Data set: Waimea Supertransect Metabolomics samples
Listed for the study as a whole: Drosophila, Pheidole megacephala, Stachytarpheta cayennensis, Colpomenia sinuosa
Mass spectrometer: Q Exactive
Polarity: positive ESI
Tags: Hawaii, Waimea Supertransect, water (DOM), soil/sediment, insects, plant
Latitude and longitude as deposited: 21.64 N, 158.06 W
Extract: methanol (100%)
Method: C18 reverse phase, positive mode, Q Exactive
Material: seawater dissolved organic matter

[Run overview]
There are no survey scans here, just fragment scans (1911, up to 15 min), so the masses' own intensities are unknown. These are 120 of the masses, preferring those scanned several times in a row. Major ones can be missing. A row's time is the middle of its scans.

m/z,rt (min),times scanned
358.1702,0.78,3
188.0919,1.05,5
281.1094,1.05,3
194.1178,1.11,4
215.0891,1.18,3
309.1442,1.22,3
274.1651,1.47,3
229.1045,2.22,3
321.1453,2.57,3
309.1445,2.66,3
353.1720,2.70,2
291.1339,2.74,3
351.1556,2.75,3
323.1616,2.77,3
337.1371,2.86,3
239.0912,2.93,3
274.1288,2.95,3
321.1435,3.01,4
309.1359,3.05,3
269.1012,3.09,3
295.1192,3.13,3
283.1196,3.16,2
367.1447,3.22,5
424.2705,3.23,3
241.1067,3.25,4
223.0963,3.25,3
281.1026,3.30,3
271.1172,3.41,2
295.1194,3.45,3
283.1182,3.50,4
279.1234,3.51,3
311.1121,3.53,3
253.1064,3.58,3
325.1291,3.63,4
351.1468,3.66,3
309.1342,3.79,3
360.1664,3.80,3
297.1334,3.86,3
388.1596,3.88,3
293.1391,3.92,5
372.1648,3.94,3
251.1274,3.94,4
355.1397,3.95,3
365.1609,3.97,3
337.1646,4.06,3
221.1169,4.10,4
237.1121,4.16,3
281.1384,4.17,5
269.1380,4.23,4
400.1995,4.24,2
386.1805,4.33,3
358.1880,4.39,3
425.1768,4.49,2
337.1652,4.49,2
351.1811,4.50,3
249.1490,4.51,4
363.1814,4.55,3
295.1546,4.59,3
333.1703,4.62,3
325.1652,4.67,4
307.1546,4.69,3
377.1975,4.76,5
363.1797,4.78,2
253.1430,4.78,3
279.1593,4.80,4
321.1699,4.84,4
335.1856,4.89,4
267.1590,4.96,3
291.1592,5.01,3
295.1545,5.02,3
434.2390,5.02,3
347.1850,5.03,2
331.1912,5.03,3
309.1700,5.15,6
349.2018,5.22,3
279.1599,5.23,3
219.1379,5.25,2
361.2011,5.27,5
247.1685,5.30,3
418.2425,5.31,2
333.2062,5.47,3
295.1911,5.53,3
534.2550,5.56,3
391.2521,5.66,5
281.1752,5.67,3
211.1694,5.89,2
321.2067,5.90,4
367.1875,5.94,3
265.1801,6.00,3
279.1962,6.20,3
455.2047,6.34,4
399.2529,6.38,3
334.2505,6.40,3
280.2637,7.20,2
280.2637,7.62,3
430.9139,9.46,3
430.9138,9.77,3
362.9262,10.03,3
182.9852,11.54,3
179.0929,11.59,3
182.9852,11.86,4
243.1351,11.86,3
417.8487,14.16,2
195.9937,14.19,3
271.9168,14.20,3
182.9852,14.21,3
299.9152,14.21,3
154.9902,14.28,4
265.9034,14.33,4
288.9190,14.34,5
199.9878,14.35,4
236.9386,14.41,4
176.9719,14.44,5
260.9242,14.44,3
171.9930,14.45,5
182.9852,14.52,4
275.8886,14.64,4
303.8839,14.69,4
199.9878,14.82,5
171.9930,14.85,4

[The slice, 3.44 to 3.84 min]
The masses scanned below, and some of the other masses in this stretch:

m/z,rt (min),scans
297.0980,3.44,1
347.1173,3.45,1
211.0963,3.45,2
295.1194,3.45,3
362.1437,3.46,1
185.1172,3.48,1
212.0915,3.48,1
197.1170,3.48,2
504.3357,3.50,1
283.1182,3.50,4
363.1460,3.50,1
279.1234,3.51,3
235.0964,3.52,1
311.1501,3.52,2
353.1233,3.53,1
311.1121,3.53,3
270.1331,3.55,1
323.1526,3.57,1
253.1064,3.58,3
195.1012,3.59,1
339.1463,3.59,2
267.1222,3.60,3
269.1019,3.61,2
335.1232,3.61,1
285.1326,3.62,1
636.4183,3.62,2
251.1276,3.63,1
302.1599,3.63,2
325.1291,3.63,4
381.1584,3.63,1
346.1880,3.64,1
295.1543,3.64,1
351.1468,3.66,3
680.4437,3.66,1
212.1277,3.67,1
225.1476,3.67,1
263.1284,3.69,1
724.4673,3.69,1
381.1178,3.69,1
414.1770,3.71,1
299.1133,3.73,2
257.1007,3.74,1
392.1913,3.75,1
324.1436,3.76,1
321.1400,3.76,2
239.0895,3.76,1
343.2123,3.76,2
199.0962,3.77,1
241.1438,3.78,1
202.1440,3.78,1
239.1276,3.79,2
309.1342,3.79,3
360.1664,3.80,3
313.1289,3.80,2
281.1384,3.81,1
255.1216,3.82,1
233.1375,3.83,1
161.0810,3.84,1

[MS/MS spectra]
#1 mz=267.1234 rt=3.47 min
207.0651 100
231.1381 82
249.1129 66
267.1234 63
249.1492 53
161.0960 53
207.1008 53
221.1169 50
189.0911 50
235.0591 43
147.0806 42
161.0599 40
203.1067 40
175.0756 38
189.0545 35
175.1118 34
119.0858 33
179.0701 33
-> The ion is C14H19O5+. Confidence 0.96.
Annotated peaks: 267.1234 C14H19O5+ (precursor); 249.1129 C14H17O4+ (loss of H2O); 207.0651 C11H11O4+ (loss of C3H8O); 203.1067 C13H15O2+ (loss of CH2O2 + H2O); 189.0911 C12H13O2+ (loss of C2H6O3); 189.0545 C11H9O3+; 179.0701 C10H11O3+ (loss of C4H8O2); 175.1118 C12H15O+ (loss of C2H4O4); 175.0756 C11H11O2+ (loss of C3H8O3); 161.0960 C11H13O+; 161.0599 C10H9O2+; 147.0806 C10H11O+; 119.0858 C9H11+

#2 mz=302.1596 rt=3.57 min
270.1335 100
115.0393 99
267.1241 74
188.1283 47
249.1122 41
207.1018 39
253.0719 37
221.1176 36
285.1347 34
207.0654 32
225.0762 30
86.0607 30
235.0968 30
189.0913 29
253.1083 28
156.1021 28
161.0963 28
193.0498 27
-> The ion is C14H24NO6+. Confidence 0.99.
Annotated peaks: 285.1347 C14H21O6+ (loss of NH3); 270.1335 C13H20NO5+ (loss of CH4O); 267.1241 C14H19O5+ (loss of H2O + NH3); 253.1083 C13H17O5+; 249.1122 C14H17O4+ (loss of 2 H2O + NH3); 235.0968 C13H15O4+; 225.0762 C11H13O5+; 221.1176 C13H17O3+; 207.1018 C12H15O3+; 207.0654 C11H11O4+; 189.0913 C12H13O2+; 188.1283 C9H18NO3+; 161.0963 C11H13O+; 156.1021 C8H14NO2+; 115.0393 C5H7O3+

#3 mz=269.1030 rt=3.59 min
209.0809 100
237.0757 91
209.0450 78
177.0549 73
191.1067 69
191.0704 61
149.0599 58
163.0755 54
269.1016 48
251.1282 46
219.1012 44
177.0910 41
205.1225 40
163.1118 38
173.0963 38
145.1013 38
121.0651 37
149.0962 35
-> The ion is C13H17O6+. Confidence 1.00.
Annotated peaks: 269.1016 C13H17O6+ (precursor); 237.0757 C12H13O5+ (loss of CH4O); 209.0809 C11H13O4+ (loss of C2H4O2); 209.0450 C10H9O5+ (loss of C3H8O); 191.1067 C12H15O2+ (loss of CH2O4); 191.0704 C11H11O3+ (loss of C2H6O3); 177.0910 C11H13O2+ (loss of C2H4O4); 177.0549 C10H9O3+ (loss of C3H8O3); 173.0963 C12H13O+ (loss of CH4O5); 163.1118 C11H15O+; 163.0755 C10H11O2+; 149.0962 C10H13O+; 149.0599 C9H9O2+; 145.1013 C11H13+; 121.0651 C8H9O+

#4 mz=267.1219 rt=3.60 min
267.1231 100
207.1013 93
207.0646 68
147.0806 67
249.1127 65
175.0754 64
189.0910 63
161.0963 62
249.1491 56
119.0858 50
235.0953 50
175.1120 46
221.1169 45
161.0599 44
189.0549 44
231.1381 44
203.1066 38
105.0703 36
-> Best ion formula, uncertain: C14H19O5+. Confidence 0.84.
Annotated peaks: 267.1231 C14H19O5+ (precursor); 249.1127 C14H17O4+ (loss of H2O); 203.1066 C13H15O2+ (loss of CH2O2 + H2O); 189.0910 C12H13O2+ (loss of C2H6O3); 189.0549 C11H9O3+; 175.1120 C12H15O+ (loss of C2H4O4); 175.0754 C11H11O2+ (loss of C3H8O3); 161.0963 C11H13O+; 161.0599 C10H9O2+; 147.0806 C10H11O+; 119.0858 C9H11+; 105.0703 C8H9+

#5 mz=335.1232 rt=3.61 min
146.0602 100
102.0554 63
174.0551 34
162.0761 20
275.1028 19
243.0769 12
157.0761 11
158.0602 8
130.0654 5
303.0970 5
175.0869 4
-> Ion C16H19N2O6+, likely [M+H]+ of C16H18N2O6; structure open. Confidence 0.98.
Annotated peaks: 275.1028 C14H15N2O4+ (loss of C2H4O2); 243.0769 C13H11N2O3+ (loss of C3H8O3); 175.0869 C10H11N2O+; 174.0551 C10H8NO2+; 162.0761 C6H12NO4+; 158.0602 C10H8NO+; 157.0761 C10H9N2+; 146.0602 C9H8NO+; 130.0654 C9H8N+; 102.0554 C4H8NO2+
Ranked candidates for C16H18N2O6 [M+H]+: 16% COC(=O)CC(NC(=O)CC1C(=O)Nc2ccccc21)C(=O)OC (in silico); 84% not listed

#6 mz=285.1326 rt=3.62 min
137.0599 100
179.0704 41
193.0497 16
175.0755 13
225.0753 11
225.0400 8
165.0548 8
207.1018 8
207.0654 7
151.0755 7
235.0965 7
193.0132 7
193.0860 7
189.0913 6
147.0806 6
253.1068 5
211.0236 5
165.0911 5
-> Best ion formula, uncertain: C14H21O6+. Another ion of the same compound would help confirm this. Confidence 0.78.
Annotated peaks: 235.0965 C13H15O4+; 207.1018 C12H15O3+ (loss of C2H6O3); 207.0654 C11H11O4+; 193.0860 C11H13O3+ (loss of C3H8O3); 189.0913 C12H13O2+; 179.0704 C10H11O3+; 175.0755 C11H11O2+; 165.0911 C10H13O2+; 165.0548 C9H9O3+; 151.0755 C9H11O2+; 147.0806 C10H11O+; 137.0599 C8H9O2+

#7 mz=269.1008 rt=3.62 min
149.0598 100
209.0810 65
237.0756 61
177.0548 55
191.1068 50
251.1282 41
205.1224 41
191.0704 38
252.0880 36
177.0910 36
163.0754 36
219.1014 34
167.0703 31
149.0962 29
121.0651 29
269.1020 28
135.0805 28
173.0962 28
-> The ion is C13H17O6+. Confidence 1.00.
Annotated peaks: 269.1020 C13H17O6+ (precursor); 237.0756 C12H13O5+ (loss of CH4O); 209.0810 C11H13O4+ (loss of C2H4O2); 191.1068 C12H15O2+ (loss of CH2O4); 191.0704 C11H11O3+ (loss of C2H6O3); 177.0910 C11H13O2+ (loss of C2H4O4); 177.0548 C10H9O3+ (loss of C3H8O3); 173.0962 C12H13O+ (loss of CH4O5); 167.0703 C9H11O3+; 163.0754 C10H11O2+; 149.0962 C10H13O+; 149.0598 C9H9O2+; 135.0805 C9H11O+; 121.0651 C8H9O+

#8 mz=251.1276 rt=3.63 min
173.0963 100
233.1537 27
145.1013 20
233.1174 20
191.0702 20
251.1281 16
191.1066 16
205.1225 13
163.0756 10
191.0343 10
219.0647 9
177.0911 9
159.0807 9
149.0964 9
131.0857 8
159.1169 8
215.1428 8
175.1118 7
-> The ion is C14H19O4+. Confidence 1.00.
Annotated peaks: 251.1281 C14H19O4+ (precursor); 233.1174 C14H17O3+ (loss of H2O); 205.1225 C13H17O2+ (loss of CH2O2); 191.1066 C12H15O2+ (loss of C2H4O2); 191.0702 C11H11O3+ (loss of C3H8O); 177.0911 C11H13O2+ (loss of C3H6O2); 175.1118 C12H15O+ (loss of C2H4O3); 173.0963 C12H13O+ (loss of C2H6O3); 163.0756 C10H11O2+ (loss of C4H8O2); 159.1169 C12H15+ (loss of C2H4O4); 159.0807 C11H11O+ (loss of C3H8O3); 149.0964 C10H13O+; 145.1013 C11H13+; 131.0857 C10H11+

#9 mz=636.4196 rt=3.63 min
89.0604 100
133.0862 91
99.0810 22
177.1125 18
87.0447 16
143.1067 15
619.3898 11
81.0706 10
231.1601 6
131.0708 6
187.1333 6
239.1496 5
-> Ion C28H62NO14+, likely [M+NH4]+ of C28H58O14; structure open. Confidence 0.99.
Annotated peaks: 619.3898 C28H59O14+ (loss of NH3); 239.1496 C10H23O6+; 231.1601 C12H23O4+; 187.1333 C10H19O3+; 177.1125 C8H17O4+; 143.1067 C8H15O2+; 133.0862 C6H13O3+; 131.0708 C6H11O3+; 99.0810 C6H11O+; 89.0604 C4H9O2+; 87.0447 C4H7O2+; 81.0706 C6H9+

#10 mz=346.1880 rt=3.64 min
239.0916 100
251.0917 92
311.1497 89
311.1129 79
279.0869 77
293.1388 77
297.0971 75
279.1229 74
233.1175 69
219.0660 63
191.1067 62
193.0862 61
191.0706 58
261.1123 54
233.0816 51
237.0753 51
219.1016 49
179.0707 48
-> Ion C16H28NO7+, likely [M+NH4]+ of C16H24O7; structure open. Confidence 0.95.
Annotated peaks: 311.1497 C16H23O6+ (loss of H2O + NH3); 293.1388 C16H21O5+ (loss of 2 H2O + NH3); 279.1229 C15H19O5+; 261.1123 C15H17O4+; 251.0917 C13H15O5+; 233.1175 C14H17O3+; 233.0816 C13H13O4+; 219.1016 C13H15O3+; 179.0707 C10H11O3+

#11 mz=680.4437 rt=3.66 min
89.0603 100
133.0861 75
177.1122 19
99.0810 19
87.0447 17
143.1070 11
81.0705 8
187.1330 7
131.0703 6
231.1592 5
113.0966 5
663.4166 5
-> Ion C30H66NO15+, likely [M+NH4]+ of C30H62O15; structure open. Confidence 0.98.
Annotated peaks: 663.4166 C30H63O15+ (loss of NH3); 231.1592 C12H23O4+; 187.1330 C10H19O3+; 177.1122 C8H17O4+; 143.1070 C8H15O2+; 133.0861 C6H13O3+; 131.0703 C6H11O3+; 113.0966 C7H13O+; 99.0810 C6H11O+; 89.0603 C4H9O2+; 87.0447 C4H7O2+; 81.0705 C6H9+
Ranked candidates for C30H62O15 [M+NH4]+: 10% CCC(COCCOCCOCCOCCO)(COCCOCCOCCOCCO)COCCOCCOCCOCCO (in silico); 4% OCCOCCOCCOCCOCCOCCOCCCCOCCOCCOCCOCCOCCOCCOCCO; 86% not listed

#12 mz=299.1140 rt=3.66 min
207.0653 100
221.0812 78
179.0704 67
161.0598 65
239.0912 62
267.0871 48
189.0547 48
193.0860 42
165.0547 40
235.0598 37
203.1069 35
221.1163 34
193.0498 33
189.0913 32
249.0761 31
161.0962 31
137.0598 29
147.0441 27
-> Ion C14H19O7+, likely [M+H]+ of C14H18O7; structure open. Confidence 0.90.
Annotated peaks: 267.0871 C13H15O6+ (loss of CH4O); 249.0761 C13H13O5+; 239.0912 C12H15O5+ (loss of C2H4O2); 221.0812 C12H13O4+ (loss of C2H6O3); 207.0653 C11H11O4+ (loss of C3H8O3); 203.1069 C13H15O2+ (loss of CH4O5); 193.0860 C11H13O3+; 193.0498 C10H9O4+; 189.0913 C12H13O2+; 189.0547 C11H9O3+; 179.0704 C10H11O3+; 165.0547 C9H9O3+; 161.0962 C11H13O+; 161.0598 C10H9O2+; 147.0441 C9H7O2+; 137.0598 C8H9O2+

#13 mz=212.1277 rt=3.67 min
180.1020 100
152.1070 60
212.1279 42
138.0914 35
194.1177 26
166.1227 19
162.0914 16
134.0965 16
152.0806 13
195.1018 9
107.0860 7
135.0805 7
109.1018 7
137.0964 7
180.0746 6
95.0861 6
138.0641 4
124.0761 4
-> The ion is C11H18NO3+. Confidence 1.00.
Annotated peaks: 212.1279 C11H18NO3+ (precursor); 195.1018 C11H15O3+ (loss of NH3); 194.1177 C11H16NO2+ (loss of H2O); 180.1020 C10H14NO2+ (loss of CH4O); 166.1227 C10H16NO+ (loss of CH2O2); 162.0914 C10H12NO+; 152.1070 C9H14NO+ (loss of C2H4O2); 138.0914 C8H12NO+ (loss of C3H6O2); 137.0964 C9H13O+ (loss of C2H5NO2); 135.0805 C9H11O+ (loss of C2H7NO2); 134.0965 C9H12N+ (loss of C2H6O3); 124.0761 C7H10NO+ (loss of C4H8O2); 109.1018 C8H13+; 107.0860 C8H11+; 95.0861 C7H11+

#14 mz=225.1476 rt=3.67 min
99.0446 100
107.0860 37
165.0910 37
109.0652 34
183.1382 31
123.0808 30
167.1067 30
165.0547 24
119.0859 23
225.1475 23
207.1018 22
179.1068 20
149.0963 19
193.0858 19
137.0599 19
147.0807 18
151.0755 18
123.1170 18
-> Ion C13H21O3+, likely [M+H]+ of C13H20O3; structure open. Confidence 0.78.
Annotated peaks: 225.1475 C13H21O3+ (precursor); 183.1382 C11H19O2+ (loss of C2H2O); 179.1068 C11H15O2+ (loss of C2H6O); 167.1067 C10H15O2+ (loss of C3H6O); 165.0910 C10H13O2+ (loss of C3H8O); 151.0755 C9H11O2+ (loss of C4H10O); 149.0963 C10H13O+ (loss of C3H8O2); 147.0807 C10H11O+; 137.0599 C8H9O2+ (loss of C5H12O); 123.1170 C9H15+; 123.0808 C8H11O+; 119.0859 C9H11+; 109.0652 C7H9O+; 107.0860 C8H11+; 99.0446 C5H7O2+

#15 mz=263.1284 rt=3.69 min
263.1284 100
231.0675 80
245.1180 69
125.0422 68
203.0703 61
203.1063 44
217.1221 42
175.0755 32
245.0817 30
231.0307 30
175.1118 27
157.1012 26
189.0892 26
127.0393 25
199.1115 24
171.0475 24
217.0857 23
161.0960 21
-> The ion is C15H19O4+. Confidence 1.00.
Annotated peaks: 263.1284 C15H19O4+ (precursor); 245.1180 C15H17O3+ (loss of H2O); 217.1221 C14H17O2+ (loss of CH2O2); 203.0703 C12H11O3+ (loss of C3H8O); 199.1115 C14H15O+ (loss of CH2O2 + H2O); 175.1118 C12H15O+ (loss of C3H4O3); 175.0755 C11H11O2+ (loss of C4H8O2); 161.0960 C11H13O+; 157.1012 C12H13+; 127.0393 C6H7O3+

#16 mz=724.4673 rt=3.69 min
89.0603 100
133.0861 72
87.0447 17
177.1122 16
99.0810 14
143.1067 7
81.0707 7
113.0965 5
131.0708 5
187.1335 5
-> Best ion formula, uncertain: C32H70NO16+. Confidence 0.59.
Annotated peaks: 187.1335 C10H19O3+; 177.1122 C8H17O4+; 143.1067 C8H15O2+; 133.0861 C6H13O3+; 131.0708 C6H11O3+; 113.0965 C7H13O+; 99.0810 C6H11O+; 89.0603 C4H9O2+; 87.0447 C4H7O2+; 81.0707 C6H9+
Ranked candidates for C32H66O16 [M+NH4]+: 11% OCCOCCOCCOCCOCCOCCOCCOCCCCOCCOCCOCCOCCOCCOCCOCCO (in silico); 4% CCOCCOCCOCCOCCOCCOCCOCCOCCOCCOCCOCCOCCOCCOCCOCCO; 85% not listed

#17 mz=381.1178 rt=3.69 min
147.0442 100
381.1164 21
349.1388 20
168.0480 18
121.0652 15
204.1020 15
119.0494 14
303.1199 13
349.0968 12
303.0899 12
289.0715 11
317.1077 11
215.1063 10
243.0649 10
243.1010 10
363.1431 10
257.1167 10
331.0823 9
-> Low-mass fragments fit 121.0652 C8H9O+.

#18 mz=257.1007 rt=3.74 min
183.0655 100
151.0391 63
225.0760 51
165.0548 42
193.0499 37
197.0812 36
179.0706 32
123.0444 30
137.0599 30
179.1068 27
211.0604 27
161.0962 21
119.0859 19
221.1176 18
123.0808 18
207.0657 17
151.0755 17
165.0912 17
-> Ion C12H17O6+, likely [M+H]+ of C12H16O6; structure open. Confidence 0.94.
Annotated peaks: 225.0760 C11H13O5+ (loss of CH4O); 211.0604 C10H11O5+ (loss of C2H6O); 207.0657 C11H11O4+; 197.0812 C10H13O4+ (loss of C2H4O2); 193.0499 C10H9O4+; 183.0655 C9H11O4+ (loss of C3H6O2); 179.1068 C11H15O2+ (loss of CH2O4); 179.0706 C10H11O3+ (loss of C2H6O3); 165.0912 C10H13O2+ (loss of C2H4O4); 165.0548 C9H9O3+ (loss of C3H8O3); 161.0962 C11H13O+ (loss of CH4O5); 151.0755 C9H11O2+; 151.0391 C8H7O3+; 137.0599 C8H9O2+; 123.0808 C8H11O+; 123.0444 C7H7O2+; 119.0859 C9H11+

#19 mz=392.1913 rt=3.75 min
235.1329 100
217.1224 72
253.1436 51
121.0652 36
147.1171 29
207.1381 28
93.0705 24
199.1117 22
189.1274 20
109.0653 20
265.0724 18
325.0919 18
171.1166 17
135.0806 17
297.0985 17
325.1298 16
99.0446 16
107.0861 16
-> Best ion formula, uncertain: C17H30NO9+. Confidence 0.83.
Annotated peaks: 325.1298 C16H21O7+; 297.0985 C14H17O7+; 253.1436 C14H21O4+; 235.1329 C14H19O3+; 217.1224 C14H17O2+; 207.1381 C13H19O2+; 199.1117 C14H15O+; 189.1274 C13H17O+; 171.1166 C13H15+; 147.1171 C11H15+; 135.0806 C9H11O+; 121.0652 C8H9O+; 109.0653 C7H9O+; 107.0861 C8H11+; 99.0446 C5H7O2+; 93.0705 C7H9+
Ranked candidates for C17H26O9 [M+NH4]+: 14% CC(CC=CCC(C)C(CC(=O)O)OC(=O)CC(=O)O)C(O)CC(=O)O; 5% COC(=O)CCCCCCC1C(=O)CC(C(C)(O)O)C1C(=O)OC(=O)O; 81% not listed

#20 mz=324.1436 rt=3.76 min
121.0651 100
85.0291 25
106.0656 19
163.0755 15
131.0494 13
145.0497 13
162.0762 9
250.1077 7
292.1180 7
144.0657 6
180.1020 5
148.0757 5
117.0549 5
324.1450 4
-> Best ion formula, uncertain: C16H22NO6+. Confidence 0.82.
Annotated peaks: 324.1450 C16H22NO6+ (precursor); 292.1180 C15H18NO5+ (loss of CH4O); 250.1077 C13H16NO4+ (loss of C3H6O2); 180.1020 C10H14NO2+; 163.0755 C10H11O2+; 162.0762 C6H12NO4+; 148.0757 C9H10NO+; 145.0497 C6H9O4+; 144.0657 C6H10NO3+; 131.0494 C9H7O+; 121.0651 C8H9O+; 117.0549 C5H9O3+; 106.0656 C7H8N+; 85.0291 C4H5O2+

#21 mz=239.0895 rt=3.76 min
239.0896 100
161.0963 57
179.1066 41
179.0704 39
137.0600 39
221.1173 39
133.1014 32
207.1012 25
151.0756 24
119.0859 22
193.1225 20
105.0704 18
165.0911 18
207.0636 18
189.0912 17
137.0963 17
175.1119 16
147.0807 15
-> Best ion formula, uncertain: C10H16NaO5+. This spectrum alone may not be enough to confirm it. Confidence 0.60.
Annotated peaks: 239.0896 C10H16NaO5+ (precursor); 207.0636 C9H12NaO4+ (loss of CH4O); 179.0704 C10H11O3+; 165.0911 C10H13O2+; 151.0756 C9H11O2+; 147.0807 C10H11O+; 137.0963 C9H13O+; 137.0600 C8H9O2+; 119.0859 C9H11+; 105.0704 C8H9+

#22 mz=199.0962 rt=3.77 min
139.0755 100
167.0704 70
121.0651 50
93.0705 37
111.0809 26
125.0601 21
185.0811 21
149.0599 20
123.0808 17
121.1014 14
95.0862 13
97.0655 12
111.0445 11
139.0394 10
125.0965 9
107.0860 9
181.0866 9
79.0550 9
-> Ion C10H15O4+, likely [M+H]+ of C10H14O4; structure open. Confidence 0.88.
Annotated peaks: 185.0811 C9H13O4+ (loss of CH2); 181.0866 C10H13O3+ (loss of H2O); 167.0704 C9H11O3+ (loss of CH4O); 149.0599 C9H9O2+; 139.0755 C8H11O2+ (loss of C2H4O2); 139.0394 C7H7O3+ (loss of C3H8O); 125.0965 C8H13O+ (loss of C2H2O3); 125.0601 C7H9O2+ (loss of C3H6O2); 123.0808 C8H11O+ (loss of C2H4O3); 121.1014 C9H13+ (loss of CH2O4); 121.0651 C8H9O+ (loss of C2H6O3); 111.0809 C7H11O+ (loss of C3H4O3); 111.0445 C6H7O2+ (loss of C4H8O2); 107.0860 C8H11+ (loss of C2H4O4); 97.0655 C6H9O+; 95.0862 C7H11+; 93.0705 C7H9+; 79.0550 C6H7+

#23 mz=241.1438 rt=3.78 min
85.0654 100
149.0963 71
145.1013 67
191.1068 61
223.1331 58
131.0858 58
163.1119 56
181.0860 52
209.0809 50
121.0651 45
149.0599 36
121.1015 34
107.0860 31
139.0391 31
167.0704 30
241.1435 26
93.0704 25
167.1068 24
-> The ion is C13H21O4+. Confidence 1.00.
Annotated peaks: 241.1435 C13H21O4+ (precursor); 223.1331 C13H19O3+ (loss of H2O); 191.1068 C12H15O2+; 181.0860 C10H13O3+ (loss of C3H8O); 167.1068 C10H15O2+ (loss of C3H6O2); 167.0704 C9H11O3+ (loss of C4H10O); 163.1119 C11H15O+ (loss of C2H6O3); 149.0963 C10H13O+ (loss of C3H8O3); 145.1013 C11H13+; 139.0391 C7H7O3+; 131.0858 C10H11+; 121.1015 C9H13+; 121.0651 C8H9O+; 107.0860 C8H11+; 93.0704 C7H9+; 85.0654 C5H9O+

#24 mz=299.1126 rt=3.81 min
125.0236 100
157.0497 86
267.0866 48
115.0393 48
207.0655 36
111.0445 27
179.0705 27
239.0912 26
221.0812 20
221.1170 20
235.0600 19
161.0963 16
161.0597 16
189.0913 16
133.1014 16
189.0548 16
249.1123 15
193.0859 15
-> Ion C14H19O7+, likely [M+H]+ of C14H18O7; structure open. Confidence 0.85.
Annotated peaks: 267.0866 C13H15O6+ (loss of CH4O); 239.0912 C12H15O5+ (loss of C2H4O2); 235.0600 C12H11O5+; 221.0812 C12H13O4+ (loss of C2H6O3); 207.0655 C11H11O4+ (loss of C3H8O3); 193.0859 C11H13O3+; 189.0913 C12H13O2+; 189.0548 C11H9O3+; 179.0705 C10H11O3+; 161.0963 C11H13O+; 161.0597 C10H9O2+; 157.0497 C7H9O4+; 133.1014 C10H13+; 125.0236 C6H5O3+; 115.0393 C5H7O3+; 111.0445 C6H7O2+

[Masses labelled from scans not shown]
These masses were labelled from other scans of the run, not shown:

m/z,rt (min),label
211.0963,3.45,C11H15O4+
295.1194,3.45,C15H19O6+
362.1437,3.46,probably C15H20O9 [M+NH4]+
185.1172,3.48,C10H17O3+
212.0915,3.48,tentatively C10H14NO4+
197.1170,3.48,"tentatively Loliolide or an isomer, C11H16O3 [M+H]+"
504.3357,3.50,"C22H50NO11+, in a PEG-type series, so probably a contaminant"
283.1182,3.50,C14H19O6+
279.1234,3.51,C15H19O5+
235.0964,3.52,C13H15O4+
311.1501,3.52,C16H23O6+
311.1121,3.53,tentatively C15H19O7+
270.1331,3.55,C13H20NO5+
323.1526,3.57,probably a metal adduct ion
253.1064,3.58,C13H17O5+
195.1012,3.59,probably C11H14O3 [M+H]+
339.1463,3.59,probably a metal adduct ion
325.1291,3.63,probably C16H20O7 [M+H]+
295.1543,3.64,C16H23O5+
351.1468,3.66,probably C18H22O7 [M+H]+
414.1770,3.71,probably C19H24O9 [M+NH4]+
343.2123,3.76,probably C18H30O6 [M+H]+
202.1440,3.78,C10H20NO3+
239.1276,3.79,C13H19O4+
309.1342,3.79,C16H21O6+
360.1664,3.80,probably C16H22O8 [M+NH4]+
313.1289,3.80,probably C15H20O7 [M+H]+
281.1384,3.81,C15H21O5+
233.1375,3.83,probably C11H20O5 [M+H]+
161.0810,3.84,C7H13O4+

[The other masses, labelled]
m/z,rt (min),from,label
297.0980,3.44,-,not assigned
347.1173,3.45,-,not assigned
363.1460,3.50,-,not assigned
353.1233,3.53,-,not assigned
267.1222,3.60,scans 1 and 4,C14H19O5+
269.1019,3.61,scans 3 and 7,C13H17O6+
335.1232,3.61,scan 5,probably C16H18N2O6 [M+H]+
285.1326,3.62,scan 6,tentatively C14H21O6+
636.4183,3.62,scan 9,"probably C28H58O14 [M+NH4]+, in a PEG-type series, so probably a contaminant"
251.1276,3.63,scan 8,C14H19O4+
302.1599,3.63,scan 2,C14H24NO6+
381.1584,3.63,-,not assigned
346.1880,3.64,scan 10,probably C16H24O7 [M+NH4]+
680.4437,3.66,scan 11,"probably C30H62O15 [M+NH4]+, in a PEG-type series, so probably a contaminant"
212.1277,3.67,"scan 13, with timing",probably [M+NH4]+ of the molecule that gives 195.1012 (C11H14O3)
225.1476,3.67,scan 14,probably C13H20O3 [M+H]+
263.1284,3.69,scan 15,C15H19O4+
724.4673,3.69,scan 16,"tentatively C32H70NO16+, in a PEG-type series, so probably a contaminant"
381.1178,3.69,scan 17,not assigned
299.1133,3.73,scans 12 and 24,probably C14H18O7 [M+H]+
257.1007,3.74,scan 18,probably C12H16O6 [M+H]+
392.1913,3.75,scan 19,tentatively C17H30NO9+
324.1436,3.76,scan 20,tentatively C16H22NO6+
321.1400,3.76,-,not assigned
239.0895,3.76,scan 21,tentatively C10H16NaO5+
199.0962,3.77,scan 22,probably C10H14O4 [M+H]+
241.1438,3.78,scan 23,C13H21O4+
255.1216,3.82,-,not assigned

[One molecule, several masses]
- At 3.59 min, 2 masses probably come from one molecule, C11H14O3: 195.1012 [M+H]+ and 212.1277 [M+NH4]+.